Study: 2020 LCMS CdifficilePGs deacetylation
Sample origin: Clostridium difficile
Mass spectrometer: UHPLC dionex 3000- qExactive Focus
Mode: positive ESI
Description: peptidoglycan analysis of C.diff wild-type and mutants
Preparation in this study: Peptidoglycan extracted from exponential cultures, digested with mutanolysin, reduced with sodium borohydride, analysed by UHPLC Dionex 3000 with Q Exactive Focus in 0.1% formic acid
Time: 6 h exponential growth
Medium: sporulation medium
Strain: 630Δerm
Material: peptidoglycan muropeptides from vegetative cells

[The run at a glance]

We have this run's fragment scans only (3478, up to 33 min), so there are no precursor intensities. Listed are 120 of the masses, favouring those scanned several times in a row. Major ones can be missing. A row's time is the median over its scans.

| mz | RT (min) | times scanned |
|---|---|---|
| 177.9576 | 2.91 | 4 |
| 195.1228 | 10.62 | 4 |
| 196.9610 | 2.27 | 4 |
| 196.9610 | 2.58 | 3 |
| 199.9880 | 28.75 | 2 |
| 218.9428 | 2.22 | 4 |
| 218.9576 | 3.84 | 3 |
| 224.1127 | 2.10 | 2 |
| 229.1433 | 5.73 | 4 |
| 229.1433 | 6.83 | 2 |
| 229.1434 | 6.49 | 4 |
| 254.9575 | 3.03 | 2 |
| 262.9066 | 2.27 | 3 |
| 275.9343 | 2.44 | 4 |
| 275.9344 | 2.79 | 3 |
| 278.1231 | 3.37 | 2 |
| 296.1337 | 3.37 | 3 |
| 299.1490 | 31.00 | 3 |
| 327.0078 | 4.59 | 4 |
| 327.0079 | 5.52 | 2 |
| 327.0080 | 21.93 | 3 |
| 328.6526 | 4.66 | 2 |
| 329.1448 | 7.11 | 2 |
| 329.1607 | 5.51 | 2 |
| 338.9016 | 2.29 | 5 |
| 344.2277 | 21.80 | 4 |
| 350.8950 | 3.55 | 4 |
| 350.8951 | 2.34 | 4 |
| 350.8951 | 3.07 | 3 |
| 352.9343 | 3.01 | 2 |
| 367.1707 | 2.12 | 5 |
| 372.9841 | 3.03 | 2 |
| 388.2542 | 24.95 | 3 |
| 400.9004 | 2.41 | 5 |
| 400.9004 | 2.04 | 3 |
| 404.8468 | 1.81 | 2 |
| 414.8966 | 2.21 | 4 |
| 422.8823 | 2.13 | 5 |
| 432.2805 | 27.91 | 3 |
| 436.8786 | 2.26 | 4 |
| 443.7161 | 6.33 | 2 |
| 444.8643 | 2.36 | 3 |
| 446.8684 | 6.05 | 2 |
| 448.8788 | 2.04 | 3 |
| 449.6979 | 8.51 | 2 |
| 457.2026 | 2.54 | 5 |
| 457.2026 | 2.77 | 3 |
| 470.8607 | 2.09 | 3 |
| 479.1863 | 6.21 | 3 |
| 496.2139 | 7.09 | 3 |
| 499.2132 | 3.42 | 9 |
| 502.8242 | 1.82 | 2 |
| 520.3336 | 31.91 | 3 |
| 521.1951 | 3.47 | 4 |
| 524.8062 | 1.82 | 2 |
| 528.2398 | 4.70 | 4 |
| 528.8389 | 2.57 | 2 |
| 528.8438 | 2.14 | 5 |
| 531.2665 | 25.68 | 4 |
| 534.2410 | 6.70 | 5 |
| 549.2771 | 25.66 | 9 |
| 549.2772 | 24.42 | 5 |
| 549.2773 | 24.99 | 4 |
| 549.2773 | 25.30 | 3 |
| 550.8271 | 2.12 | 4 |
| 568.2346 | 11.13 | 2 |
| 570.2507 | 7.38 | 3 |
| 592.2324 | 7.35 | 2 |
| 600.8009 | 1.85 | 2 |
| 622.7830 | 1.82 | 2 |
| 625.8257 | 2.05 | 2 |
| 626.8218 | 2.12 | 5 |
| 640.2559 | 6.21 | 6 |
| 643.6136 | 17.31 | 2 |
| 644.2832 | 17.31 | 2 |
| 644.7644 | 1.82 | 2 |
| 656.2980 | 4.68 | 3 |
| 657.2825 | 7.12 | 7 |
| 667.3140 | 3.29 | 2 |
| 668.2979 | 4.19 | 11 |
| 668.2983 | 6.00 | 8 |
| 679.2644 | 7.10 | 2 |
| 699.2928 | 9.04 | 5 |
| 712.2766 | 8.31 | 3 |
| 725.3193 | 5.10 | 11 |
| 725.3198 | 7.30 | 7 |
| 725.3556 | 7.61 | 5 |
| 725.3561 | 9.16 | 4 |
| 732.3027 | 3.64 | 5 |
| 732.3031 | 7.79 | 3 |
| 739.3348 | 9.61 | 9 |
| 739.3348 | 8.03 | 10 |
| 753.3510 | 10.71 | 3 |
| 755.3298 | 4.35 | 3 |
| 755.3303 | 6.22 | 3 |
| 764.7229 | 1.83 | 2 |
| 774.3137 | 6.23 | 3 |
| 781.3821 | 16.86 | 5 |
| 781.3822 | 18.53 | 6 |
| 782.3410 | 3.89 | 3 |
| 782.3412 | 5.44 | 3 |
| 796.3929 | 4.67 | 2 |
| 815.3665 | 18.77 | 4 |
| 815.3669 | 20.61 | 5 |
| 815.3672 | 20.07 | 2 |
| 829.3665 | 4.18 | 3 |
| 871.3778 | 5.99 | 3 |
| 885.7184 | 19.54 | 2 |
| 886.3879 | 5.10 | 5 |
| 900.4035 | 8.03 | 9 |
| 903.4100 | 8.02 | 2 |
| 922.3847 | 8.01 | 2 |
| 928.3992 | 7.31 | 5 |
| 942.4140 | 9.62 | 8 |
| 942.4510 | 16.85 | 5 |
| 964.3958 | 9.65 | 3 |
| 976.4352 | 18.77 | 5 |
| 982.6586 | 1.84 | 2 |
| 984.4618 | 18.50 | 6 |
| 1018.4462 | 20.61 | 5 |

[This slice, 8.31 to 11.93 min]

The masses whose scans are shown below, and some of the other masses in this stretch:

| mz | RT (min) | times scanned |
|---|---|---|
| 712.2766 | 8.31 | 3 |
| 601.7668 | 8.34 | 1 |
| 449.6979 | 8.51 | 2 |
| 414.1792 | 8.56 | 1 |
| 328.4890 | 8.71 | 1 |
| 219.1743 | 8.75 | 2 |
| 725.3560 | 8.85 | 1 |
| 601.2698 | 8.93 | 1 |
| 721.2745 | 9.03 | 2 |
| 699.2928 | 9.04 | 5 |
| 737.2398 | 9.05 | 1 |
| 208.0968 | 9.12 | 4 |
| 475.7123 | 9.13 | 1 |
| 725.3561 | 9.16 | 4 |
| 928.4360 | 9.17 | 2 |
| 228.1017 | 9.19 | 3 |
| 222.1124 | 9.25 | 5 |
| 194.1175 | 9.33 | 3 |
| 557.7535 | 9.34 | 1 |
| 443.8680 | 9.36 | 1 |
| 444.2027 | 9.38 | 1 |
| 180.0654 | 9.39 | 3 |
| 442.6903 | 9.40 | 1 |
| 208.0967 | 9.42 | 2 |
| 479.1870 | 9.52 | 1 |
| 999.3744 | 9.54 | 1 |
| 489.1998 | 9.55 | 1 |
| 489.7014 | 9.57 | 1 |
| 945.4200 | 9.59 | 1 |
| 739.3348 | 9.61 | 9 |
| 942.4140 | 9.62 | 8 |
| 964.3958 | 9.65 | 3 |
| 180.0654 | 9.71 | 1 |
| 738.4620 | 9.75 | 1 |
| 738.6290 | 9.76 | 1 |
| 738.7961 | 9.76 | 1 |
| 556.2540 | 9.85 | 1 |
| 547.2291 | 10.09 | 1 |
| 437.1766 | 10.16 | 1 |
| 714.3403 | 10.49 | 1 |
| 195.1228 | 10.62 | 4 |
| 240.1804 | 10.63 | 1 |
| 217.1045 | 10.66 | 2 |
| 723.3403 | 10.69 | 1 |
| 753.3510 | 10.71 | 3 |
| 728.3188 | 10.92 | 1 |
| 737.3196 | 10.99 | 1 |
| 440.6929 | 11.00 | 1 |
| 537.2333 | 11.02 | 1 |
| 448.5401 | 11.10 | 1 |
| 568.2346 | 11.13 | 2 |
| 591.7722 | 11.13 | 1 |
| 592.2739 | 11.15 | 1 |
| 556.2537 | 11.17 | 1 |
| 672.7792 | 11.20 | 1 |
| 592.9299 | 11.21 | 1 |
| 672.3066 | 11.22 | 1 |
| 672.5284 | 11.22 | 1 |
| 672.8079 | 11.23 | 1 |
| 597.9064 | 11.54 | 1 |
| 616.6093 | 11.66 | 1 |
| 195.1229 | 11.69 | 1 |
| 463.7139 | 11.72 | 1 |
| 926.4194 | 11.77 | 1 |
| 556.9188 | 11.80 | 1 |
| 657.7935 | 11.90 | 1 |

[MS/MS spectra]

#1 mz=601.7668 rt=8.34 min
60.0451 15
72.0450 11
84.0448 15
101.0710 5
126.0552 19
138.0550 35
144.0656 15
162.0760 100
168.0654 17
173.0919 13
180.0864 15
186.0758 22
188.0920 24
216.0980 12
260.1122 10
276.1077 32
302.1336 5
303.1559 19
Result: By mass alone: 144.0656 C6H10NO3+, 138.0550 C7H8NO2+, 126.0552 C6H8NO2+, 84.0448 C4H6NO+, 72.0450 C3H6NO+. Formula: undetermined. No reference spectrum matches.

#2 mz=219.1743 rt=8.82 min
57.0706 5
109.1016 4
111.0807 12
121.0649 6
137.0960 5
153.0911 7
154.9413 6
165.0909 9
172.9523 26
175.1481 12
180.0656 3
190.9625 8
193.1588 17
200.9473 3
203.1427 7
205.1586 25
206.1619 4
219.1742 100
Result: The ion is C15H23O+.
Annotated peaks: 57.0706 C4H9+ loss of C11H14O; 109.1016 C8H13+ loss of C7H10O; 111.0807 C7H11O+ loss of C8H12; 121.0649 C8H9O+ loss of C7H14; 137.0960 C9H13O+ loss of C6H10; 175.1481 C13H19+ loss of C2H4O; 193.1588 C13H21O+ loss of C2H2; 203.1427 C14H19O+ loss of CH4; 205.1586 C14H21O+ loss of CH2; 219.1742 C15H23O+ precursor

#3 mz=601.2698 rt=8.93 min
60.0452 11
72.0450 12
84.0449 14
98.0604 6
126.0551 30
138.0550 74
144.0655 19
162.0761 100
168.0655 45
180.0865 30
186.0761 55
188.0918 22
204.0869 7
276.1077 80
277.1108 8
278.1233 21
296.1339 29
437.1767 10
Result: By mass alone: 168.0655 C8H10NO3+, 144.0655 C6H10NO3+, 138.0550 C7H8NO2+, 126.0551 C6H8NO2+, 98.0604 C5H8NO+, 84.0449 C4H6NO+, 72.0450 C3H6NO+. Candidate ion formulas, none certain: C33H37N4O7+ 0.09. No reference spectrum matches.

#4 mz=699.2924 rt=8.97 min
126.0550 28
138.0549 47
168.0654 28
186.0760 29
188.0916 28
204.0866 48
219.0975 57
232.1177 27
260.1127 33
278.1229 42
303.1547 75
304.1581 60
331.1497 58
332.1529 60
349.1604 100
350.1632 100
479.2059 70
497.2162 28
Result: By mass alone: 138.0549 C7H8NO2+, 126.0550 C6H8NO2+. Formula: undetermined. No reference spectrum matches.

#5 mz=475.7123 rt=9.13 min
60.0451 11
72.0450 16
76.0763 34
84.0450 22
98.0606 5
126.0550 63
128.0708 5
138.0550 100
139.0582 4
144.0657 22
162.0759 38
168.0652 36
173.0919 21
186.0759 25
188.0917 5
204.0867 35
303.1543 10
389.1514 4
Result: By mass alone: 144.0657 C6H10NO3+, 138.0550 C7H8NO2+, 128.0708 C6H10NO2+, 126.0550 C6H8NO2+, 98.0606 C5H8NO+, 84.0450 C4H6NO+, 76.0763 C3H10NO+, 72.0450 C3H6NO+. Possible markers: 84.0450 (glutamate or glutamine fragment). Formula: undetermined. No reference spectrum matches.

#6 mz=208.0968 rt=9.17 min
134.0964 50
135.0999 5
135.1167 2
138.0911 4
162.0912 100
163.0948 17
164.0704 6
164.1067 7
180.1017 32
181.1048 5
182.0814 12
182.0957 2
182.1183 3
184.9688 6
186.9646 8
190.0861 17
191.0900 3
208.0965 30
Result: The ion is C11H14NO3+.
Annotated peaks: 134.0964 C9H12N+ loss of C2H2O3; 162.0912 C10H12NO+ loss of CH2O2; 164.0704 C9H10NO2+ loss of C2H4O; 164.1067 C10H14NO+ loss of CO2; 180.1017 C10H14NO2+ loss of CO; 182.0814 C9H12NO3+ loss of C2H2; 190.0861 C11H12NO2+ loss of H2O; 208.0965 C11H14NO3+ precursor

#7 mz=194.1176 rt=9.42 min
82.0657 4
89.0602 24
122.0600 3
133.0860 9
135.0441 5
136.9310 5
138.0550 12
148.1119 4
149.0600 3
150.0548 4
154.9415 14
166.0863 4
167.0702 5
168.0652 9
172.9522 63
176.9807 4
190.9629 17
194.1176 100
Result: C11H16NO2+; most likely C11H15NO2 as [M+H]+. No structure assigned.

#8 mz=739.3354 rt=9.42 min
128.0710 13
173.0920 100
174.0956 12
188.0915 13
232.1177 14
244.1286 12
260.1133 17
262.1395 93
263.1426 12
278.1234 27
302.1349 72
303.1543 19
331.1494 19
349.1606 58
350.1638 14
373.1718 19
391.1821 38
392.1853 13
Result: By mass alone: 173.0920 C7H13N2O3+, 128.0710 C6H10NO2+. Formula: undetermined. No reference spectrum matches.

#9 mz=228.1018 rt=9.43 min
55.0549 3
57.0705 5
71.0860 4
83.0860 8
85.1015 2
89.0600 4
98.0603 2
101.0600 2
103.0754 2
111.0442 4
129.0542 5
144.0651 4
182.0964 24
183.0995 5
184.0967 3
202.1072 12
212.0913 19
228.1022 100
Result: C14H14NO2+; most likely C14H13NO2 as [M+H]+. No structure assigned.

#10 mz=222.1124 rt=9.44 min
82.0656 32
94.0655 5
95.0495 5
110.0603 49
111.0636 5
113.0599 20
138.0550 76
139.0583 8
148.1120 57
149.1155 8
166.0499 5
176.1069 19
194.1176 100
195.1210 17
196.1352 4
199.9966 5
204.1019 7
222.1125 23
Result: C12H16NO3+; most likely C12H15NO3 as [M+H]+. No structure assigned.
Annotated peaks: 82.0656 C5H8N+ loss of C7H8O3; 94.0655 C6H8N+ loss of C6H8O3; 95.0495 C6H7O+ loss of C6H9NO2; 110.0603 C6H8NO+ loss of C6H8O2; 113.0599 C6H9O2+ loss of C6H7NO; 138.0550 C7H8NO2+ loss of C5H8O; 148.1120 C10H14N+ loss of C2H2O3; 166.0499 C8H8NO3+ loss of C4H8; 176.1069 C11H14NO+ loss of CH2O2; 194.1176 C11H16NO2+ loss of CO; 204.1019 C12H14NO2+ loss of H2O; 222.1125 C12H16NO3+ precursor

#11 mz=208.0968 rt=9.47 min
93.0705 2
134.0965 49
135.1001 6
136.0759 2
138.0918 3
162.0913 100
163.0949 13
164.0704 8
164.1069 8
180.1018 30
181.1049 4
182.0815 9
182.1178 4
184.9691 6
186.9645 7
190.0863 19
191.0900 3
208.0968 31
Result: C11H14NO3+; most likely C11H13NO3 as [M+H]+. No structure assigned.
Annotated peaks: 134.0965 C9H12N+ loss of C2H2O3; 162.0913 C10H12NO+ loss of CH2O2; 164.0704 C9H10NO2+ loss of C2H4O; 164.1069 C10H14NO+ loss of CO2; 180.1018 C10H14NO2+ loss of CO; 182.0815 C9H12NO3+ loss of C2H2; 190.0863 C11H12NO2+ loss of H2O; 208.0968 C11H14NO3+ precursor

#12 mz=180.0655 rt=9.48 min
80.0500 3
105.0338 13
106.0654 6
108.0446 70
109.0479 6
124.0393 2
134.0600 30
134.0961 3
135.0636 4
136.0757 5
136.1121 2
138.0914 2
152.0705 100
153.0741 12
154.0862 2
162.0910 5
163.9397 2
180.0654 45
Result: C9H10NO3+; most likely C9H9NO3 as [M+H]+. No structure assigned.
Annotated peaks: 105.0338 C7H5O+ loss of C2H5NO2; 106.0654 C7H8N+ loss of C2H2O3; 108.0446 C6H6NO+ loss of C3H4O2; 134.0600 C8H8NO+ loss of CH2O2; 136.0757 C8H10NO+ loss of CO2; 152.0705 C8H10NO2+ loss of CO; 180.0654 C9H10NO3+ precursor

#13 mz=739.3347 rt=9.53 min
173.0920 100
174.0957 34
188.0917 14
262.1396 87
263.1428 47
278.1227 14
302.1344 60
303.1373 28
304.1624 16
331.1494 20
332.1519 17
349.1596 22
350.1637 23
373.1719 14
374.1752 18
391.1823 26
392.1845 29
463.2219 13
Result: By mass alone: 173.0920 C7H13N2O3+. Formula: undetermined. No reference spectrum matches.

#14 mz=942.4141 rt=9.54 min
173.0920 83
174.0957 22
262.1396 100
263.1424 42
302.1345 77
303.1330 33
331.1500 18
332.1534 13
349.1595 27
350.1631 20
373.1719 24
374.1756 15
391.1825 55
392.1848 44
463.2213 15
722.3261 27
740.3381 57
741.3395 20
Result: By mass alone: 173.0920 C7H13N2O3+. Formula: undetermined. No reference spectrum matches.

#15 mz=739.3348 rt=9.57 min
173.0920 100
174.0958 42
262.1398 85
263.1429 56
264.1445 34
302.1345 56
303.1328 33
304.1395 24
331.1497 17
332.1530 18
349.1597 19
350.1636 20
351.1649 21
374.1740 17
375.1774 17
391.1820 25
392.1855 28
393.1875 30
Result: By mass alone: 173.0920 C7H13N2O3+. Formula: undetermined. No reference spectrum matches.

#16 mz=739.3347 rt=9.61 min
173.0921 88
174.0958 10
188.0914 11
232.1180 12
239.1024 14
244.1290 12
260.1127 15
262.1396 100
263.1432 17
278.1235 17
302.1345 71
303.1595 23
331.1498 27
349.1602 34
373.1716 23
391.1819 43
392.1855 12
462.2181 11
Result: By mass alone: 173.0921 C7H13N2O3+. Formula: undetermined. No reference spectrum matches.

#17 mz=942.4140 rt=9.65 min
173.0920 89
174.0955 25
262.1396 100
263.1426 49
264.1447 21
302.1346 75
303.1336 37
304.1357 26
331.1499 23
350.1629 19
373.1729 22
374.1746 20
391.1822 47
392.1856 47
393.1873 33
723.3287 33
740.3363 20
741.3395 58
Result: By mass alone: 173.0920 C7H13N2O3+. Formula: undetermined. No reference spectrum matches.

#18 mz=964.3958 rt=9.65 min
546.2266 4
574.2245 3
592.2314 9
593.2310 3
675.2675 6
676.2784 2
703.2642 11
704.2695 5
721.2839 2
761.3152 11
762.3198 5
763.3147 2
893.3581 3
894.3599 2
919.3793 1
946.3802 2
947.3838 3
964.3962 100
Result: Mass differences fit H2O to 946.3802. Formula: undetermined. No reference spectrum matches.

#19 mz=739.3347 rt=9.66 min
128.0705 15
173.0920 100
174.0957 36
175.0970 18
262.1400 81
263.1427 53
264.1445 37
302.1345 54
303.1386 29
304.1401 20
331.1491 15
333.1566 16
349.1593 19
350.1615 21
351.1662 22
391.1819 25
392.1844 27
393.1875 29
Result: By mass alone: 173.0920 C7H13N2O3+, 128.0705 C6H10NO2+. Formula: undetermined. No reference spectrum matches.

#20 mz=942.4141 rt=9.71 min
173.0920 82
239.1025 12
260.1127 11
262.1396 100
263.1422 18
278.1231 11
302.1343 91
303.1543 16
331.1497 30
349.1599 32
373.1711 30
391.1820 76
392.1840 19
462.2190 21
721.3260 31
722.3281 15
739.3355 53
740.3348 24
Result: By mass alone: 173.0920 C7H13N2O3+. Formula: undetermined. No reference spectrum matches.

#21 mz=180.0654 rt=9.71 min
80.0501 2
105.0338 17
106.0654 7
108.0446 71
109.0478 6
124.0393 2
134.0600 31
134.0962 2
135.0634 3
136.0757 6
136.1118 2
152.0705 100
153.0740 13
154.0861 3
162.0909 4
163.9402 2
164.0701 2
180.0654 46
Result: C9H10NO3+; most likely C9H9NO3 as [M+H]+. No structure assigned.
Annotated peaks: 105.0338 C7H5O+ loss of C2H5NO2; 106.0654 C7H8N+ loss of C2H2O3; 108.0446 C6H6NO+ loss of C3H4O2; 134.0600 C8H8NO+ loss of CH2O2; 136.0757 C8H10NO+ loss of CO2; 152.0705 C8H10NO2+ loss of CO; 180.0654 C9H10NO3+ precursor

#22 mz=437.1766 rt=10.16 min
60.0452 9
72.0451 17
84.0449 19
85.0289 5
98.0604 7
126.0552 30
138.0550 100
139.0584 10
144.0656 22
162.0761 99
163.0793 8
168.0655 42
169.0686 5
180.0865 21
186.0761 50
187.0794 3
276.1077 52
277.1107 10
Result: By mass alone: 168.0655 C8H10NO3+, 144.0656 C6H10NO3+, 138.0550 C7H8NO2+, 126.0552 C6H8NO2+, 98.0604 C5H8NO+, 85.0289 C4H5O2+, 84.0449 C4H6NO+. Possible markers: 84.0449 (glutamate or glutamine fragment). Formula: undetermined. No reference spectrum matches.

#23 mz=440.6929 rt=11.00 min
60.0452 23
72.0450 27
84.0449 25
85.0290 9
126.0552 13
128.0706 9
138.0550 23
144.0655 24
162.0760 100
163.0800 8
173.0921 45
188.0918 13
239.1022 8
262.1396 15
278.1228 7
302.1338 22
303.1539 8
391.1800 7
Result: By mass alone: 173.0921 C7H13N2O3+, 144.0655 C6H10NO3+, 138.0550 C7H8NO2+, 128.0706 C6H10NO2+, 126.0552 C6H8NO2+, 85.0290 C4H5O2+, 84.0449 C4H6NO+, 72.0450 C3H6NO+. Possible markers: 84.0449 (glutamate or glutamine fragment). Formula: undetermined. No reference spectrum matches.

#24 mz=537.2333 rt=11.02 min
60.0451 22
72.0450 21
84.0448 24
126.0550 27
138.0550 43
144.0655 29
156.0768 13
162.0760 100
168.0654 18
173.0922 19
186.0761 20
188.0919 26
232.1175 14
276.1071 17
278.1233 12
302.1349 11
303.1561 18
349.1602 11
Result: By mass alone: 173.0922 C7H13N2O3+, 156.0768 C6H10N3O2+, 144.0655 C6H10NO3+, 138.0550 C7H8NO2+, 126.0550 C6H8NO2+, 84.0448 C4H6NO+, 72.0450 C3H6NO+. Possible markers: 84.0448 (glutamate or glutamine fragment). Formula: undetermined. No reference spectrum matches.

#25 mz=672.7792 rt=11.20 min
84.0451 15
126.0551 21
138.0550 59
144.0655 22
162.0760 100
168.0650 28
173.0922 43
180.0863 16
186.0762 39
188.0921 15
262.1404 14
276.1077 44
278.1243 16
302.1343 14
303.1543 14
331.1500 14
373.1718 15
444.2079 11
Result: By mass alone: 173.0922 C7H13N2O3+, 144.0655 C6H10NO3+, 138.0550 C7H8NO2+, 126.0551 C6H8NO2+. Formula: undetermined. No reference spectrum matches.

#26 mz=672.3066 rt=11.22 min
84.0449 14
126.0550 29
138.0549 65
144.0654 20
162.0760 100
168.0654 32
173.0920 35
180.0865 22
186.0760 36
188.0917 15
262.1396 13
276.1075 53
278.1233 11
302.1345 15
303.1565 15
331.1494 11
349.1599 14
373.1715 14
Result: By mass alone: 144.0654 C6H10NO3+, 138.0549 C7H8NO2+, 126.0550 C6H8NO2+, 84.0449 C4H6NO+. Formula: undetermined. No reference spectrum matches.

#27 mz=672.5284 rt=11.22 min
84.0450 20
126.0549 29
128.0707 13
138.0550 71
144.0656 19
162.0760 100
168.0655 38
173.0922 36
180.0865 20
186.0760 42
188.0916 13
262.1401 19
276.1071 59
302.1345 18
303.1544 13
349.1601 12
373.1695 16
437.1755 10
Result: By mass alone: 173.0922 C7H13N2O3+, 168.0655 C8H10NO3+, 144.0656 C6H10NO3+, 138.0550 C7H8NO2+, 128.0707 C6H10NO2+, 126.0549 C6H8NO2+, 84.0450 C4H6NO+. Possible markers: 84.0450 (glutamate or glutamine fragment). Formula: undetermined. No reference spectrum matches.

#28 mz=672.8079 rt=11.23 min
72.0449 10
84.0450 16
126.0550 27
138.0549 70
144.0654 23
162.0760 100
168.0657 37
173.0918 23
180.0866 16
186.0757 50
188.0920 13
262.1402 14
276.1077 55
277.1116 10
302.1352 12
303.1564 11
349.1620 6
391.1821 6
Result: By mass alone: 168.0657 C8H10NO3+, 144.0654 C6H10NO3+, 138.0549 C7H8NO2+, 126.0550 C6H8NO2+, 84.0450 C4H6NO+, 72.0449 C3H6NO+. Possible markers: 84.0450 (glutamate or glutamine fragment). Formula: undetermined. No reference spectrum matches.

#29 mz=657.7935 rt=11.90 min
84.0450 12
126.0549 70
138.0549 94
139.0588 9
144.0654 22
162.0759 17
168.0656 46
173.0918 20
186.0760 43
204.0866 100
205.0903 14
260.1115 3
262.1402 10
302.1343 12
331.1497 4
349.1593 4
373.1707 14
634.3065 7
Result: By mass alone: 168.0656 C8H10NO3+, 138.0549 C7H8NO2+, 126.0549 C6H8NO2+, 84.0450 C4H6NO+. Formula: undetermined. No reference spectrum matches.

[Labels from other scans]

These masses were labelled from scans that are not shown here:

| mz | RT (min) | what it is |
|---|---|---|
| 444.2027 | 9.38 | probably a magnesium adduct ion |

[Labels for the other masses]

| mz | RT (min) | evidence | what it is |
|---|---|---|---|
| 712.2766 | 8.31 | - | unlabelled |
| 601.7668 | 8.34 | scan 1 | unlabelled |
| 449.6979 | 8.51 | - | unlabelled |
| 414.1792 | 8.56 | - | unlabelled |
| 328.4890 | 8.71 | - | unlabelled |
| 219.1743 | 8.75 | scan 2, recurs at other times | C15H23O+ (perhaps background, or a peak's tail) |
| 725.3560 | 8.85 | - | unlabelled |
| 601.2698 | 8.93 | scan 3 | unlabelled |
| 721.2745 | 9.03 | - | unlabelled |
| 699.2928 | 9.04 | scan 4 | unlabelled |
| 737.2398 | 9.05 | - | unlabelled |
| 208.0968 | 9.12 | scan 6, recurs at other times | C11H14NO3+ (perhaps background, or a peak's tail) |
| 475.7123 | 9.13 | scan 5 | unlabelled |
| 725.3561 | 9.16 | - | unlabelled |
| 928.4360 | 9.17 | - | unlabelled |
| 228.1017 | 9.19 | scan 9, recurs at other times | probably C14H13NO2 [M+H]+ (perhaps background, or a peak's tail) |
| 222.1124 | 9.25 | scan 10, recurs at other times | probably C12H15NO3 [M+H]+ (perhaps background, or a peak's tail) |
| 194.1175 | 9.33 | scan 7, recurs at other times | probably C11H15NO2 [M+H]+ (perhaps background, or a peak's tail) |
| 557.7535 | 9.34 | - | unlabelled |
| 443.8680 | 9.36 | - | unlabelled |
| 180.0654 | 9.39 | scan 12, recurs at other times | probably C9H9NO3 [M+H]+ (perhaps background, or a peak's tail) |
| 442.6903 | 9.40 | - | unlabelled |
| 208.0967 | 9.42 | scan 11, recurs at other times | probably C11H13NO3 [M+H]+ (perhaps background, or a peak's tail) |
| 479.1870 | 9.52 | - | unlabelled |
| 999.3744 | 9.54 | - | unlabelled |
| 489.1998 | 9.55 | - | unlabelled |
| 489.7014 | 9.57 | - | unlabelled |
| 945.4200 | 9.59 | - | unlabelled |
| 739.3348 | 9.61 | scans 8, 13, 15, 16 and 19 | unlabelled |
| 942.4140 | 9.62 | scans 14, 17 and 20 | unlabelled |
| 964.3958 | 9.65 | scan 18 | unlabelled |
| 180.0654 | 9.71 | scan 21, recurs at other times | probably C9H9NO3 [M+H]+ (perhaps background, or a peak's tail) |
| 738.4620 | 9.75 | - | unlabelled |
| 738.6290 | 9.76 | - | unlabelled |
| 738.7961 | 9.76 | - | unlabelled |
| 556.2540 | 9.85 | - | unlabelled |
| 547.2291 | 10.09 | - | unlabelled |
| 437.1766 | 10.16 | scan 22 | unlabelled |
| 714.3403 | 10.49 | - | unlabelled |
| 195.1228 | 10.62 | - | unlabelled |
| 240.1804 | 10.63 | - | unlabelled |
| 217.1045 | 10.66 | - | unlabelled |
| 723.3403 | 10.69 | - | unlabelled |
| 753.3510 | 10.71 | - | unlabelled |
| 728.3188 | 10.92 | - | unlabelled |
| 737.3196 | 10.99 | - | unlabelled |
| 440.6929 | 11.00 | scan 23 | unlabelled |
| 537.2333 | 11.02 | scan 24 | unlabelled |
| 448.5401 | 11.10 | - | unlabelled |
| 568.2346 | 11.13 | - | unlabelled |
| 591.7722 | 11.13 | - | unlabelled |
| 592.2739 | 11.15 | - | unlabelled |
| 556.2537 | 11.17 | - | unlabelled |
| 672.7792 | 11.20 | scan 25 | unlabelled |
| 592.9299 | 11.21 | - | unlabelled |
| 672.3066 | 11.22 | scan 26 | unlabelled |
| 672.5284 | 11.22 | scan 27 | unlabelled |
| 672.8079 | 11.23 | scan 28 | unlabelled |
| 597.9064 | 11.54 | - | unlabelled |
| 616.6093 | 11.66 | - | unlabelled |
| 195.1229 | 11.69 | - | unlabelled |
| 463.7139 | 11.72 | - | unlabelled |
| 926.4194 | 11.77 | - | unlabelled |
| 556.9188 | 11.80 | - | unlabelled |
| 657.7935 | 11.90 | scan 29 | unlabelled |